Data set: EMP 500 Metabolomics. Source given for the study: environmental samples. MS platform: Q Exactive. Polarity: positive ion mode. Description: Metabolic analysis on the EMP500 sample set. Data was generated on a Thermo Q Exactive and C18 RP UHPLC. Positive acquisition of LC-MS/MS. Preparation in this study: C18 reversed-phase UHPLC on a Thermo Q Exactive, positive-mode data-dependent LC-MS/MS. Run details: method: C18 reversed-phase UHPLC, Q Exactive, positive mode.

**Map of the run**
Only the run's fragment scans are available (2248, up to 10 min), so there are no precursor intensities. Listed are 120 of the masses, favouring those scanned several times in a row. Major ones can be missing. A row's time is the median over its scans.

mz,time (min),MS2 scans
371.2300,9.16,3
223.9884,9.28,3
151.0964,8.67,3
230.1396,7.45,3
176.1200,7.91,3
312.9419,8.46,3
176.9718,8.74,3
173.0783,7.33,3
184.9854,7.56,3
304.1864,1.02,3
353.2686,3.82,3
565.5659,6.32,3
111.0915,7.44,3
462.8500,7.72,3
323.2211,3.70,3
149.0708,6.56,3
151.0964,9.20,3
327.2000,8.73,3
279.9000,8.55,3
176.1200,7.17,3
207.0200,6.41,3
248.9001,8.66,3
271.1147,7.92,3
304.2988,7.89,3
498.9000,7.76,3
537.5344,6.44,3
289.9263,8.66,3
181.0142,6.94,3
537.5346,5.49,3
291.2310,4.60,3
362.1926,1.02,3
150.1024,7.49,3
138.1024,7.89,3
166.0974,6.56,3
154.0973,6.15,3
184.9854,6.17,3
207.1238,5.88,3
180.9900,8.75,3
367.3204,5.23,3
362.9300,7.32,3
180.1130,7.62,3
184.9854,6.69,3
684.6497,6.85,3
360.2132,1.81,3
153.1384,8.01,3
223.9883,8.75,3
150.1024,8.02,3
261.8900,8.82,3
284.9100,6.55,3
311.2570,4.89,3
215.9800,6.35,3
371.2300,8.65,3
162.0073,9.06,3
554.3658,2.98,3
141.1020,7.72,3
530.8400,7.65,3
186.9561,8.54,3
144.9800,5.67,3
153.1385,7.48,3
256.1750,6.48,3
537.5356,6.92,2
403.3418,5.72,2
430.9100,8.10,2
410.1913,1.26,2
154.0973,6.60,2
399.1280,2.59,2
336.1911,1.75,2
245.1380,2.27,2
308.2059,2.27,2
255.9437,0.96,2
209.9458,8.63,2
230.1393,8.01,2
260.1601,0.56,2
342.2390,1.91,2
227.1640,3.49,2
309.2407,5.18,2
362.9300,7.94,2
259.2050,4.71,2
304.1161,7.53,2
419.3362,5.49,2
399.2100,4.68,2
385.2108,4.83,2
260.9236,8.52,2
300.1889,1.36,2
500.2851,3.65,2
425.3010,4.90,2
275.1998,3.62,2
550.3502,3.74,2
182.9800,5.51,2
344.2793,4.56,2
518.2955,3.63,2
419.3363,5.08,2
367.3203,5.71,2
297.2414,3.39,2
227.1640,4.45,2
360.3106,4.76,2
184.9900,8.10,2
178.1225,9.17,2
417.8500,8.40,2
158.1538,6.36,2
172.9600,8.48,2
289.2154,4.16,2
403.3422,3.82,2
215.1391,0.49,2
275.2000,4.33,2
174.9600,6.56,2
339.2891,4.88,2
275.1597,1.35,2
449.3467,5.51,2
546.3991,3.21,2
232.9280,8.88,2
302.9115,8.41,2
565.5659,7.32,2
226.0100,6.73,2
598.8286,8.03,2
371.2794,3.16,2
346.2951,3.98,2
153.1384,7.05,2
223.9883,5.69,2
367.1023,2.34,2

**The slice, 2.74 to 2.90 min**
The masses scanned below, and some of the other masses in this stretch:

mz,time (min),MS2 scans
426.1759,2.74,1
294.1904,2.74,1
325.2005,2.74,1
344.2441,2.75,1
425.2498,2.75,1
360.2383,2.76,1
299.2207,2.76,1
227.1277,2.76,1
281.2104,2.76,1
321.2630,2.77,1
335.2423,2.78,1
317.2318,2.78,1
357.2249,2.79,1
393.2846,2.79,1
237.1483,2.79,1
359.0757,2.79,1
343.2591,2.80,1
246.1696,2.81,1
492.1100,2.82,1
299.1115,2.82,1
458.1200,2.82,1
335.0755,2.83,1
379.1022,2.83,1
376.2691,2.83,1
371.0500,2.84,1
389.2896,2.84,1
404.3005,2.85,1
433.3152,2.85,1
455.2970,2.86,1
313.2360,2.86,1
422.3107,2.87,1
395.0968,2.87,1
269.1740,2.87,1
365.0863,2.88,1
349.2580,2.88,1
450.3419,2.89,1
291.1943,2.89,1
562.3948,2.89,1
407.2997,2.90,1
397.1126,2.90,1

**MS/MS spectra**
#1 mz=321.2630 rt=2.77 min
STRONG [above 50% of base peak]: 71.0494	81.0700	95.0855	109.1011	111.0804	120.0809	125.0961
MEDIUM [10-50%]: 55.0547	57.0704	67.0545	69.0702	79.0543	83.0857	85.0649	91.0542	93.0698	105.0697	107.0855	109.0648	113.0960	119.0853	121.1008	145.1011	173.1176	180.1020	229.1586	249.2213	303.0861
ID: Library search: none. No confident formula. Small ions: 121.1008 C9H13+, 120.0809 C8H10N+, 119.0853 C9H11+, 111.0804 C7H11O+, 109.1011 C8H13+, 107.0855 C8H11+, 105.0697 C8H9+, 95.0855 C7H11+, 93.0698 C7H9+, 91.0542 C7H7+, 85.0649 C5H9O+, 83.0857 C6H11+, 81.0700 C6H9+, 79.0543 C6H7+, 71.0494 C4H7O+, 69.0702 C5H9+, 67.0545 C5H7+, 57.0704 C4H9+, 55.0547 C4H7+. Possible markers: 120.0809 (phenylalanine immonium), 91.0542 (benzyl or tropylium).

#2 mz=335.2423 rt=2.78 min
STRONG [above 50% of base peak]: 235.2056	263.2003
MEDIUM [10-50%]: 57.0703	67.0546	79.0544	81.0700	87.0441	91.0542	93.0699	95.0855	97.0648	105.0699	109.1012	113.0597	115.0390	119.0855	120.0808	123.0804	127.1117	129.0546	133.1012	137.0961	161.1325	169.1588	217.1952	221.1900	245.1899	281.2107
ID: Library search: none. Tentative formulas, best first: C17H35O6+, score 0.84. The first would be C17H34O6 as [M+H]+. If C17H35O6+: assigned product ions: 281.2107 C17H29O3+, 263.2003 C17H27O2+, 245.1899 C17H25O+, 235.2056 C16H27O+, 221.1900 C15H25O+, 217.1952 C16H25+, 169.1588 C11H21O+, 161.1325 C12H17+, 137.0961 C9H13O+, 133.1012 C10H13+, 129.0546 C6H9O3+, 127.1117 C8H15O+, 123.0804 C8H11O+, 119.0855 C9H11+, 115.0390 C5H7O3+, 113.0597 C6H9O2+, 109.1012 C8H13+, 105.0699 C8H9+, 97.0648 C6H9O+, 95.0855 C7H11+, 93.0699 C7H9+, 91.0542 C7H7+, 87.0441 C4H7O2+, 81.0700 C6H9+, 79.0544 C6H7+, 67.0546 C5H7+, 57.0703 C4H9+. Precursor loses 3 H2O to 281.2107.

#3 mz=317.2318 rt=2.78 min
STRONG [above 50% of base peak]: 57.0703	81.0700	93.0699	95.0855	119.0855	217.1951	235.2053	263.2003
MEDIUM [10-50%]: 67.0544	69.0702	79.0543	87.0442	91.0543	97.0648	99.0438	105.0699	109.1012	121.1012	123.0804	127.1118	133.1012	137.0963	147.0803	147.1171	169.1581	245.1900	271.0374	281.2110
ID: C17H33O5+; most likely C17H32O5 as [M+H]+. No structure assigned.
Peak assignments:
- 57.0703 C4H9+
- 67.0544 C5H7+
- 69.0702 C5H9+
- 79.0543 C6H7+
- 81.0700 C6H9+
- 87.0442 C4H7O2+
- 91.0543 C7H7+
- 93.0699 C7H9+
- 95.0855 C7H11+
- 97.0648 C6H9O+
- 99.0438 C5H7O2+
- 105.0699 C8H9+
- 109.1012 C8H13+
- 119.0855 C9H11+
- 121.1012 C9H13+
- 123.0804 C8H11O+
- 127.1118 C8H15O+
- 133.1012 C10H13+
- 137.0963 C9H13O+
- 147.0803 C10H11O+
- 147.1171 C11H15+
- 169.1581 C11H21O+
- 217.1951 C16H25+
- 235.2053 C16H27O+
- 245.1900 C17H25O+
- 263.2003 C17H27O2+ loss of 3 H2O
- 281.2110 C17H29O3+ loss of 2 H2O

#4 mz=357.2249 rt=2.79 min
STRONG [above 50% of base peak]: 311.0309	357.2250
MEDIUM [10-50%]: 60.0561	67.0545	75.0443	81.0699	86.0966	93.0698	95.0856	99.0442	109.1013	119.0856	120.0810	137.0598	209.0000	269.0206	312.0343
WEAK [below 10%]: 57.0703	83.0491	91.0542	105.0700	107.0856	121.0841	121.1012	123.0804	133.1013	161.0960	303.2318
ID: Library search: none. No confident formula. Small ions: 133.1013 C10H13+, 123.0804 C8H11O+, 121.1012 C9H13+, 120.0810 C8H10N+, 119.0856 C9H11+, 109.1013 C8H13+, 107.0856 C8H11+, 105.0700 C8H9+, 99.0442 C5H7O2+, 95.0856 C7H11+, 93.0698 C7H9+, 91.0542 C7H7+, 86.0966 C5H12N+, 81.0699 C6H9+, 75.0443 C3H7O2+, 67.0545 C5H7+, 57.0703 C4H9+.

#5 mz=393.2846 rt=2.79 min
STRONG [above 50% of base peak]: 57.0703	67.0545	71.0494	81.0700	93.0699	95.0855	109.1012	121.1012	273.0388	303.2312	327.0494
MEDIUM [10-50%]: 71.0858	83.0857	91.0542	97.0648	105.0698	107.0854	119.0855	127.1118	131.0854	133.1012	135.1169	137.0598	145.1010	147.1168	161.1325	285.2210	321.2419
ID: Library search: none. Tentative formulas, best first: C20H41O7+, score 0.57; C21H37N4O3+, score 0.26. The first would be C20H40O7 as [M+H]+. If C20H41O7+: assigned ions: 321.2419 C20H33O3+, 303.2312 C20H31O2+, 161.1325 C12H17+, 147.1168 C11H15+, 145.1010 C11H13+, 137.0598 C8H9O2+, 135.1169 C10H15+, 133.1012 C10H13+, 131.0854 C10H11+, 127.1118 C8H15O+, 121.1012 C9H13+, 119.0855 C9H11+, 109.1012 C8H13+, 107.0854 C8H11+, 105.0698 C8H9+, 97.0648 C6H9O+, 95.0855 C7H11+, 93.0699 C7H9+, 91.0542 C7H7+, 83.0857 C6H11+, 81.0700 C6H9+, 71.0858 C5H11+, 71.0494 C4H7O+, 67.0545 C5H7+, 57.0703 C4H9+.

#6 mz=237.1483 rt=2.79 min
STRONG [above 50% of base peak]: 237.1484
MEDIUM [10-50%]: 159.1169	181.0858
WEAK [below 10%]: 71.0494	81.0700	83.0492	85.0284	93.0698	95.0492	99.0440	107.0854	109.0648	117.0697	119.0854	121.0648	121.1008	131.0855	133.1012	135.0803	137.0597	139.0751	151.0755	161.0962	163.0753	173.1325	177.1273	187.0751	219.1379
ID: C14H21O3+; most likely C14H20O3 as [M+H]+. No structure assigned.
Peak assignments:
- 71.0494 C4H7O+
- 81.0700 C6H9+
- 83.0492 C5H7O+
- 85.0284 C4H5O2+
- 93.0698 C7H9+
- 95.0492 C6H7O+
- 99.0440 C5H7O2+
- 107.0854 C8H11+
- 109.0648 C7H9O+
- 117.0697 C9H9+
- 119.0854 C9H11+
- 121.0648 C8H9O+
- 121.1008 C9H13+
- 131.0855 C10H11+
- 133.1012 C10H13+
- 135.0803 C9H11O+
- 137.0597 C8H9O2+
- 139.0751 C8H11O2+ loss of C6H10O
- 151.0755 C9H11O2+ loss of C5H10O
- 159.1169 C12H15+ loss of C2H6O3
- 161.0962 C11H13O+ loss of C3H8O2
- 163.0753 C10H11O2+ loss of C4H10O
- 173.1325 C13H17+ loss of CH2O2 + H2O
- 177.1273 C12H17O+ loss of C2H4O2
- 181.0858 C10H13O3+ loss of C4H8
- 219.1379 C14H19O2+ loss of H2O
- 237.1484 C14H21O3+ (precursor)

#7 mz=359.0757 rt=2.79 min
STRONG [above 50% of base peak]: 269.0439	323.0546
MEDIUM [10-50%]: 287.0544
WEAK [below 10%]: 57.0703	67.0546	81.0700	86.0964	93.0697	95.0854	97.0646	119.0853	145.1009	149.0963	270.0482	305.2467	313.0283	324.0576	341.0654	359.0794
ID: Composition C18H15O8+; not identified further.
Peak assignments:
- 269.0439 C15H9O5+ loss of C3H6O3
- 287.0544 C15H11O6+ loss of C3H4O2
- 323.0546 C18H11O6+ loss of 2 H2O
- 341.0654 C18H13O7+ loss of H2O
- 359.0794 C18H15O8+ (precursor)

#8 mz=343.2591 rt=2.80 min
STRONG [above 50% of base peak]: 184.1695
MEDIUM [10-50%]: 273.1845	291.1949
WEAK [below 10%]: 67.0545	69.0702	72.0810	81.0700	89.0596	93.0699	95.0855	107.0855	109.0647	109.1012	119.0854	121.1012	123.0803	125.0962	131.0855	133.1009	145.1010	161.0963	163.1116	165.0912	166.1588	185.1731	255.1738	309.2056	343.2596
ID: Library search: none. Tentative formulas, best first: C18H35N2O4+, score 0.12. Small ions: 95.0855 C7H11+.

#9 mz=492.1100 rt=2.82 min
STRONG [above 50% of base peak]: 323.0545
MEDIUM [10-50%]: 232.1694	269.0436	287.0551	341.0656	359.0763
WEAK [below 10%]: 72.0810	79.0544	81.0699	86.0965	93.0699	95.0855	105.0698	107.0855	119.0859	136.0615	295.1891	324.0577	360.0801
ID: [M+NH4]+ of C22H18O12; a weak lead is Cc1cc(O)c(CO)c2c1C(=O)Oc1c(COC(=O)C=CC(=O)O)c(O)c(C(=O)O)c(C)c1O2 or something close to it. Likely class: Depsides and depsidones.
Peak assignments:
- 81.0699 C6H9+
- 95.0855 C7H11+
- 269.0436 C15H9O5+
- 287.0551 C15H11O6+
- 323.0545 C18H11O6+
- 341.0656 C18H13O7+
- 359.0763 C18H15O8+
Ranked candidates:
- Cc1cc(O)c(CO)c2c1C(=O)Oc1c(COC(=O)C=CC(=O)O)c(O)c(C(=O)O)c(C)c1O2 as [M+NH4]+: 38%
- Cc1cc(O)c(CO)c2c1C(=O)Oc1c(CO)c(O)c(C(=O)NC(CC(=O)O)C(=O)O)c(C)c1O2 as [M+H]+ (in silico): 9%
- other: 53%

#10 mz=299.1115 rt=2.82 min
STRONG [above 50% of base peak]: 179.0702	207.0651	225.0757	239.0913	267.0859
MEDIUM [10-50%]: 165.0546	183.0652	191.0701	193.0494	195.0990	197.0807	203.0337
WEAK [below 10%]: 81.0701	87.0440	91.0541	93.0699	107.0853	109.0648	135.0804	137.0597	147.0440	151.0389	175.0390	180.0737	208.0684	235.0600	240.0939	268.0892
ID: C14H19O7+; most likely C14H18O7 as [M+H]+. No structure assigned.
Peak assignments:
- 137.0597 C8H9O2+
- 151.0389 C8H7O3+
- 165.0546 C9H9O3+
- 179.0702 C10H11O3+
- 183.0652 C9H11O4+
- 191.0701 C11H11O3+
- 193.0494 C10H9O4+
- 197.0807 C10H13O4+
- 203.0337 C11H7O4+
- 207.0651 C11H11O4+ loss of C3H8O3
- 225.0757 C11H13O5+ loss of C3H6O2
- 235.0600 C12H11O5+
- 239.0913 C12H15O5+ loss of C2H4O2
- 267.0859 C13H15O6+ loss of CH4O
Ranked candidates for C14H18O7 [M+H]+:
- COC(=O)c1c(OC)cc(=O)oc1CCCCOC(C)=O: 14%
- methyl 2,3,5-trimethoxy-6-(2-methoxy-2-oxoethyl)benzoate, COC(=O)Cc1c(OC)cc(OC)c(OC)c1C(=O)OC: 10%
- COC(=O)C1=CC2CC(C(=O)OC)C1C(=O)C2(OC)OC: 6%
- other: 70%

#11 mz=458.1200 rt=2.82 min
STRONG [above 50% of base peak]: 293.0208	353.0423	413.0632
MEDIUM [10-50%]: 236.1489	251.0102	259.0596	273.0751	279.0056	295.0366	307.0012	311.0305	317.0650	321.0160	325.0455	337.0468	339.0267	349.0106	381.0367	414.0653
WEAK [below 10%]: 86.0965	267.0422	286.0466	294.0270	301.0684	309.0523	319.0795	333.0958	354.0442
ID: Best ion formula, uncertain: C24H21NNaO7+. This ion alone may not settle the call.
Peak assignments:
- 86.0965 C5H12N+
- 259.0596 C14H11O5+
- 273.0751 C15H13O5+
- 286.0466 C16H9NNaO3+
- 301.0684 C14H14NaO6+
- 309.0523 C19H10NaO3+
- 317.0650 C16H13O7+
- 325.0455 C19H10NaO4+
- 413.0632 C22H14NaO7+ loss of C2H7N

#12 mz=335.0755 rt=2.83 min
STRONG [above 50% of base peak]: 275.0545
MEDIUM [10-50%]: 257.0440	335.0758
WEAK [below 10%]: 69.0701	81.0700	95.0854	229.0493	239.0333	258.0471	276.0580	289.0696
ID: C16H15O8+; most likely C16H14O8 as [M+H]+. No structure assigned.
Peak assignments:
- 229.0493 C13H9O4+
- 257.0440 C14H9O5+ loss of C2H6O3
- 275.0545 C14H11O6+ loss of C2H4O2
- 335.0758 C16H15O8+ (precursor)

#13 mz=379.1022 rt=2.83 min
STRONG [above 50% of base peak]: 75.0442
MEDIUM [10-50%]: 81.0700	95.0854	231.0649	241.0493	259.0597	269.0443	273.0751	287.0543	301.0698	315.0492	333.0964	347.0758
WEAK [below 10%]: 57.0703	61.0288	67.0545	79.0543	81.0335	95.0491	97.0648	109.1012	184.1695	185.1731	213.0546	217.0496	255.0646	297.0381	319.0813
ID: C18H19O9+; most likely C18H18O9 as [M+H]+. No structure assigned.
Peak assignments:
- 57.0703 C4H9+
- 61.0288 C2H5O2+
- 67.0545 C5H7+
- 75.0442 C3H7O2+
- 79.0543 C6H7+
- 81.0335 C5H5O+
- 81.0700 C6H9+
- 95.0491 C6H7O+
- 95.0854 C7H11+
- 97.0648 C6H9O+
- 109.1012 C8H13+
- 213.0546 C13H9O3+
- 217.0496 C12H9O4+
- 231.0649 C13H11O4+
- 241.0493 C14H9O4+
- 255.0646 C15H11O4+
- 259.0597 C14H11O5+
- 269.0443 C15H9O5+
- 273.0751 C15H13O5+
- 287.0543 C15H11O6+ loss of C3H8O3
- 297.0381 C16H9O6+
- 301.0698 C16H13O6+ loss of C2H6O3
- 315.0492 C16H11O7+
- 319.0813 C16H15O7+ loss of C2H4O2
- 333.0964 C17H17O7+ loss of CH2O2
- 347.0758 C17H15O8+ loss of CH4O

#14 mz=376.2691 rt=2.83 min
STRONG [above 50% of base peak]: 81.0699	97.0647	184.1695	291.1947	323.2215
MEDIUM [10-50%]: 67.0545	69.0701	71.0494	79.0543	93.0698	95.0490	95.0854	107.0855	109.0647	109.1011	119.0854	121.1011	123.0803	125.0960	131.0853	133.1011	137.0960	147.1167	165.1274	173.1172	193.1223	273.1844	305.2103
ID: Composition C19H38NO6+; not identified further.
Peak assignments:
- 67.0545 C5H7+
- 69.0701 C5H9+
- 71.0494 C4H7O+
- 79.0543 C6H7+
- 81.0699 C6H9+
- 93.0698 C7H9+
- 95.0490 C6H7O+
- 95.0854 C7H11+
- 97.0647 C6H9O+
- 107.0855 C8H11+
- 109.0647 C7H9O+
- 109.1011 C8H13+
- 119.0854 C9H11+
- 121.1011 C9H13+
- 123.0803 C8H11O+
- 125.0960 C8H13O+
- 131.0853 C10H11+
- 133.1011 C10H13+
- 137.0960 C9H13O+
- 147.1167 C11H15+
- 165.1274 C11H17O+
- 173.1172 C9H17O3+
- 184.1695 C11H22NO+
- 193.1223 C12H17O2+
- 273.1844 C18H25O2+
- 291.1947 C18H27O3+
- 305.2103 C19H29O3+
- 323.2215 C19H31O4+ loss of 2 H2O + NH3

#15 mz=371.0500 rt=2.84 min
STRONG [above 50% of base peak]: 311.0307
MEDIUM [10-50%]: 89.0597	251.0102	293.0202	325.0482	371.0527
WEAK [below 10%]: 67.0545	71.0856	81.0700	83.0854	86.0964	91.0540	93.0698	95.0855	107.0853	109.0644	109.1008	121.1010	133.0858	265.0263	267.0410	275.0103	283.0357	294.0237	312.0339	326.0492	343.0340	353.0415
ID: C16H16ClO8+; most likely C16H15ClO8 as [M+H]+. No structure assigned.
Peak assignments:
- 81.0700 C6H9+
- 89.0597 C4H9O2+
- 95.0855 C7H11+
- 251.0102 C12H8ClO4+
- 267.0410 C13H12ClO4+
- 283.0357 C13H12ClO5+ loss of C3H4O3
- 293.0202 C14H10ClO5+ loss of C2H6O3
- 311.0307 C14H12ClO6+ loss of C2H4O2
- 325.0482 C15H14ClO6+ loss of CH2O2
- 371.0527 C16H16ClO8+ (precursor)

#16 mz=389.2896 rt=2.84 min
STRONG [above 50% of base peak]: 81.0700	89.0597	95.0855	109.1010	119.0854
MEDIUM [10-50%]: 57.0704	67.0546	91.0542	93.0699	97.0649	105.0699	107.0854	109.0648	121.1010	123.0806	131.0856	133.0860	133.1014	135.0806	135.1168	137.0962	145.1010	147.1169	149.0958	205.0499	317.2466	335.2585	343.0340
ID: C21H41O6+ fits the precursor's mass; [M+H]+ of C21H40O6. Structure not assigned.
Peak assignments:
- 57.0704 C4H9+
- 67.0546 C5H7+
- 81.0700 C6H9+
- 91.0542 C7H7+
- 93.0699 C7H9+
- 95.0855 C7H11+
- 97.0649 C6H9O+
- 105.0699 C8H9+
- 107.0854 C8H11+
- 109.0648 C7H9O+
- 109.1010 C8H13+
- 119.0854 C9H11+
- 121.1010 C9H13+
- 123.0806 C8H11O+
- 131.0856 C10H11+
- 133.1014 C10H13+
- 135.0806 C9H11O+
- 135.1168 C10H15+
- 137.0962 C9H13O+
- 145.1010 C11H13+
- 147.1169 C11H15+
- 149.0958 C10H13O+
- 317.2466 C21H33O2+
- 335.2585 C21H35O3+ loss of 3 H2O

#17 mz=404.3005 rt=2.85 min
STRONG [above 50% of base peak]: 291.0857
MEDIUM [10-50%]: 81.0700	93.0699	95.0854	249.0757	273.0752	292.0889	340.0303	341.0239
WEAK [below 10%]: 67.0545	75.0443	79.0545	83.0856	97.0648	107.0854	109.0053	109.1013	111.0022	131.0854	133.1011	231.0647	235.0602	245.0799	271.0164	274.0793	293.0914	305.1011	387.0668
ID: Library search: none. No confident formula. Small ions: 133.1011 C10H13+, 131.0854 C10H11+, 109.1013 C8H13+, 107.0854 C8H11+, 97.0648 C6H9O+, 95.0854 C7H11+, 93.0699 C7H9+, 83.0856 C6H11+, 81.0700 C6H9+, 79.0545 C6H7+, 75.0443 C3H7O2+, 67.0545 C5H7+.

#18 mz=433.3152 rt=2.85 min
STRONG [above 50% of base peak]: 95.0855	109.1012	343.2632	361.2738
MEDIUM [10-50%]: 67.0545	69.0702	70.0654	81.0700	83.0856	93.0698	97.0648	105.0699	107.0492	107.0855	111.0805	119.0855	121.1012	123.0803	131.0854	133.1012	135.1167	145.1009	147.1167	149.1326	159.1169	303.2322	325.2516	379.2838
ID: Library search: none. No confident formula. Precursor loses 3 H2O to 379.2838. Small ions: 159.1169 C12H15+, 149.1326 C11H17+, 147.1167 C11H15+, 145.1009 C11H13+, 135.1167 C10H15+, 133.1012 C10H13+, 131.0854 C10H11+, 121.1012 C9H13+, 119.0855 C9H11+, 111.0805 C7H11O+, 109.1012 C8H13+, 107.0855 C8H11+, 107.0492 C7H7O+, 105.0699 C8H9+, 97.0648 C6H9O+, 95.0855 C7H11+, 93.0698 C7H9+, 83.0856 C6H11+, 81.0700 C6H9+, 70.0654 C4H8N+, 69.0702 C5H9+, 67.0545 C5H7+.

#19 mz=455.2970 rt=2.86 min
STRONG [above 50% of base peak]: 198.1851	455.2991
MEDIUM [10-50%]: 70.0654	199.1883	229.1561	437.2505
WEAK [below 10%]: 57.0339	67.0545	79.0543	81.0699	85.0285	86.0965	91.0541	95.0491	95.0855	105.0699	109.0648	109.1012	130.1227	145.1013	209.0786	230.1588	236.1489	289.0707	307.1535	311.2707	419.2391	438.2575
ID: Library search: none. No confident formula. Small ions: 145.1013 C11H13+, 130.1227 C7H16NO+, 109.1012 C8H13+, 105.0699 C8H9+, 95.0855 C7H11+, 95.0491 C6H7O+, 91.0541 C7H7+, 86.0965 C5H12N+, 81.0699 C6H9+, 79.0543 C6H7+, 70.0654 C4H8N+, 67.0545 C5H7+. Possible markers: 70.0654 (proline immonium).

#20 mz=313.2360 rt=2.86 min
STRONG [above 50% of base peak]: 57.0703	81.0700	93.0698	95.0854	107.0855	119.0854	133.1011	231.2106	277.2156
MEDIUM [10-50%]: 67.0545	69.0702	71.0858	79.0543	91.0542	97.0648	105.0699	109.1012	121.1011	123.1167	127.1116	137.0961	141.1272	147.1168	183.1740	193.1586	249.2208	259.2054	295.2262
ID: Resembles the [M+H]+ spectrum of Nephromopsic acid (CCCCCCCCCCCCCC1OC(=O)C(C)C1C(=O)O, m/z 327.2530); the precursor differs by -CH2. 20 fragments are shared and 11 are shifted. Formula C18H32O4, [M+H]+. Treat the relationship as a lead only.
Peak assignments:
- 57.0703 C4H9+
- 67.0545 C5H7+
- 69.0702 C5H9+
- 71.0858 C5H11+
- 79.0543 C6H7+
- 81.0700 C6H9+
- 91.0542 C7H7+
- 93.0698 C7H9+
- 95.0854 C7H11+
- 97.0648 C6H9O+
- 105.0699 C8H9+
- 107.0855 C8H11+
- 109.1012 C8H13+
- 119.0854 C9H11+
- 121.1011 C9H13+
- 123.1167 C9H15+
- 133.1011 C10H13+
- 137.0961 C9H13O+
- 147.1168 C11H15+
- 231.2106 C17H27+
- 249.2208 C17H29O+ loss of CH2O2 + H2O
- 259.2054 C18H27O+ loss of 3 H2O
- 277.2156 C18H29O2+ loss of 2 H2O
- 295.2262 C18H31O3+ loss of H2O

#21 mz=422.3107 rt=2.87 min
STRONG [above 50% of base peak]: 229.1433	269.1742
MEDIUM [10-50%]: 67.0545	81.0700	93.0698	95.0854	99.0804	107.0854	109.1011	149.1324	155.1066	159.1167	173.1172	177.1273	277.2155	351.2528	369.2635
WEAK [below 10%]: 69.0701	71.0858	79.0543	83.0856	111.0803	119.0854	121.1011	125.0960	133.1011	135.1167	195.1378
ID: Likely the lipid MG 18:1;O3 (C21H40O7, [M+NH4]+).
Peak assignments:
- 67.0545 C5H7+
- 69.0701 C5H9+
- 71.0858 C5H11+
- 79.0543 C6H7+
- 81.0700 C6H9+
- 83.0856 C6H11+
- 93.0698 C7H9+
- 95.0854 C7H11+
- 99.0804 C6H11O+
- 107.0854 C8H11+
- 109.1011 C8H13+
- 111.0803 C7H11O+
- 119.0854 C9H11+
- 121.1011 C9H13+
- 125.0960 C8H13O+
- 133.1011 C10H13+
- 135.1167 C10H15+
- 149.1324 C11H17+
- 155.1066 C9H15O2+
- 159.1167 C12H15+
- 173.1172 C9H17O3+
- 177.1273 C12H17O+
- 195.1378 C12H19O2+
- 229.1433 C12H21O4+
- 277.2155 C18H29O2+
- 351.2528 C21H35O4+
- 369.2635 C21H37O5+ loss of 2 H2O + NH3

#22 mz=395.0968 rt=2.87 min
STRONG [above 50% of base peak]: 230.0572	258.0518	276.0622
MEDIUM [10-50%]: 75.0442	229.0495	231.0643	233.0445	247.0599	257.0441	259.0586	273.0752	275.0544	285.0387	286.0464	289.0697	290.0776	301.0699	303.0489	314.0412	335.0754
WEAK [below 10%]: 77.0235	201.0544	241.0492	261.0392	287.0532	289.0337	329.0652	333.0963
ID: C18H19O10+; most likely C18H18O10 as [M+H]+. No structure assigned.
Peak assignments:
- 75.0442 C3H7O2+
- 77.0235 C2H5O3+
- 201.0544 C12H9O3+
- 229.0495 C13H9O4+
- 230.0572 C13H10O4+•
- 231.0643 C13H11O4+
- 233.0445 C12H9O5+
- 241.0492 C14H9O4+
- 247.0599 C13H11O5+
- 257.0441 C14H9O5+
- 258.0518 C14H10O5+•
- 261.0392 C13H9O6+
- 273.0752 C15H13O5+
- 275.0544 C14H11O6+
- 276.0622 C14H12O6+•
- 285.0387 C15H9O6+
- 286.0464 C15H10O6+•
- 289.0337 C14H9O7+
- 289.0697 C15H13O6+
- 290.0776 C15H14O6+•
- 301.0699 C16H13O6+ loss of C2H6O4
- 303.0489 C15H11O7+ loss of C3H8O3
- 314.0412 C16H10O7+•
- 329.0652 C17H13O7+
- 333.0963 C17H17O7+ loss of CH2O3
- 335.0754 C16H15O8+ loss of C2H4O2

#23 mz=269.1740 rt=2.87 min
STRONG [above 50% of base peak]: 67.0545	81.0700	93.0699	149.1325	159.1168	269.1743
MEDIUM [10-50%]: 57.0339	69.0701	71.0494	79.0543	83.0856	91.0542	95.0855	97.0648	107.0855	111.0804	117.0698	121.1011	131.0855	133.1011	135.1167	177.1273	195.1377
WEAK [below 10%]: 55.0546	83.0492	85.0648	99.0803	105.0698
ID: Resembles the [M+H-H2O]+ spectrum of Dodecanedioic acid (O=C(O)CCCCCCCCCCC(=O)O, m/z 213.1485); the precursor differs by +C3H4O. (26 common, 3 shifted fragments) That gives C15H25O4+. Treat the relationship as a lead only.
Peak assignments:
- 55.0546 C4H7+
- 57.0339 C3H5O+
- 67.0545 C5H7+
- 69.0701 C5H9+
- 71.0494 C4H7O+
- 79.0543 C6H7+
- 81.0700 C6H9+
- 83.0492 C5H7O+
- 83.0856 C6H11+
- 85.0648 C5H9O+
- 91.0542 C7H7+
- 93.0699 C7H9+
- 95.0855 C7H11+
- 97.0648 C6H9O+
- 99.0803 C6H11O+
- 105.0698 C8H9+
- 107.0855 C8H11+
- 111.0804 C7H11O+
- 117.0698 C9H9+
- 121.1011 C9H13+
- 131.0855 C10H11+
- 133.1011 C10H13+
- 135.1167 C10H15+
- 149.1325 C11H17+
- 159.1168 C12H15+
- 177.1273 C12H17O+ loss of C3H8O3
- 269.1743 C15H25O4+ (precursor)

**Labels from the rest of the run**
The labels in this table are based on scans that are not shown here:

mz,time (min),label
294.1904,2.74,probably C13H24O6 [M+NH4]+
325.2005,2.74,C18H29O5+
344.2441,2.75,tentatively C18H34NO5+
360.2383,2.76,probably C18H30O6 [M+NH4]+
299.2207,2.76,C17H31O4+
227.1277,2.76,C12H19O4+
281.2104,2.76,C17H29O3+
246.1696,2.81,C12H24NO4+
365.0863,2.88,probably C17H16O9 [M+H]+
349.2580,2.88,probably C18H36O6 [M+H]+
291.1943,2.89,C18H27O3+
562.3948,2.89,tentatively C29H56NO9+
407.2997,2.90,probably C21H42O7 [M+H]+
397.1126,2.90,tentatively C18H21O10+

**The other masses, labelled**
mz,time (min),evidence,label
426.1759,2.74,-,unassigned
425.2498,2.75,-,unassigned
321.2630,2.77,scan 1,unassigned
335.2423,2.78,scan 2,unassigned
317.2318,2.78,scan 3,probably C17H32O5 [M+H]+
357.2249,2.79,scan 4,unassigned
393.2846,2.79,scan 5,unassigned
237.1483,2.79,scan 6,probably C14H20O3 [M+H]+
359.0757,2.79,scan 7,C18H15O8+
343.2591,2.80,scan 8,unassigned
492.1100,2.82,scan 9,"tentatively Cc1cc(O)c(CO)c2c1C(=O)Oc1c(COC(=O)C=CC(=O)O)c(O)c(C(=O)O)c(C)c1O2 or an isomer, C22H18O12 [M+NH4]+"
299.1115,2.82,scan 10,probably C14H18O7 [M+H]+
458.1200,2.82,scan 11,tentatively C24H21NNaO7+
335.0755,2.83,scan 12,probably C16H14O8 [M+H]+
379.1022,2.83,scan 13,probably C18H18O9 [M+H]+
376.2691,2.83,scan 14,C19H38NO6+
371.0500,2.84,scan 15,probably C16H15ClO8 [M+H]+
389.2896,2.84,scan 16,probably C21H40O6 [M+H]+
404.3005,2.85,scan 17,unassigned
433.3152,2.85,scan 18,unassigned
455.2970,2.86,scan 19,unassigned
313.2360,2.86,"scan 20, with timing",probably [M+H-2H2O]+ of the molecule that gives 349.2580 (C18H36O6)
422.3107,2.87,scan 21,"likely MG 18:1;O3, C21H40O7 [M+NH4]+"
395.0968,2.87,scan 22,probably C18H18O10 [M+H]+
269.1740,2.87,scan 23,C15H25O4+
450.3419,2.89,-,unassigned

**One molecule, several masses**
- At 2.88 min, 2 masses probably come from one molecule, C18H36O6: 349.2580 [M+H]+ and 313.2360 [M+H-2H2O]+.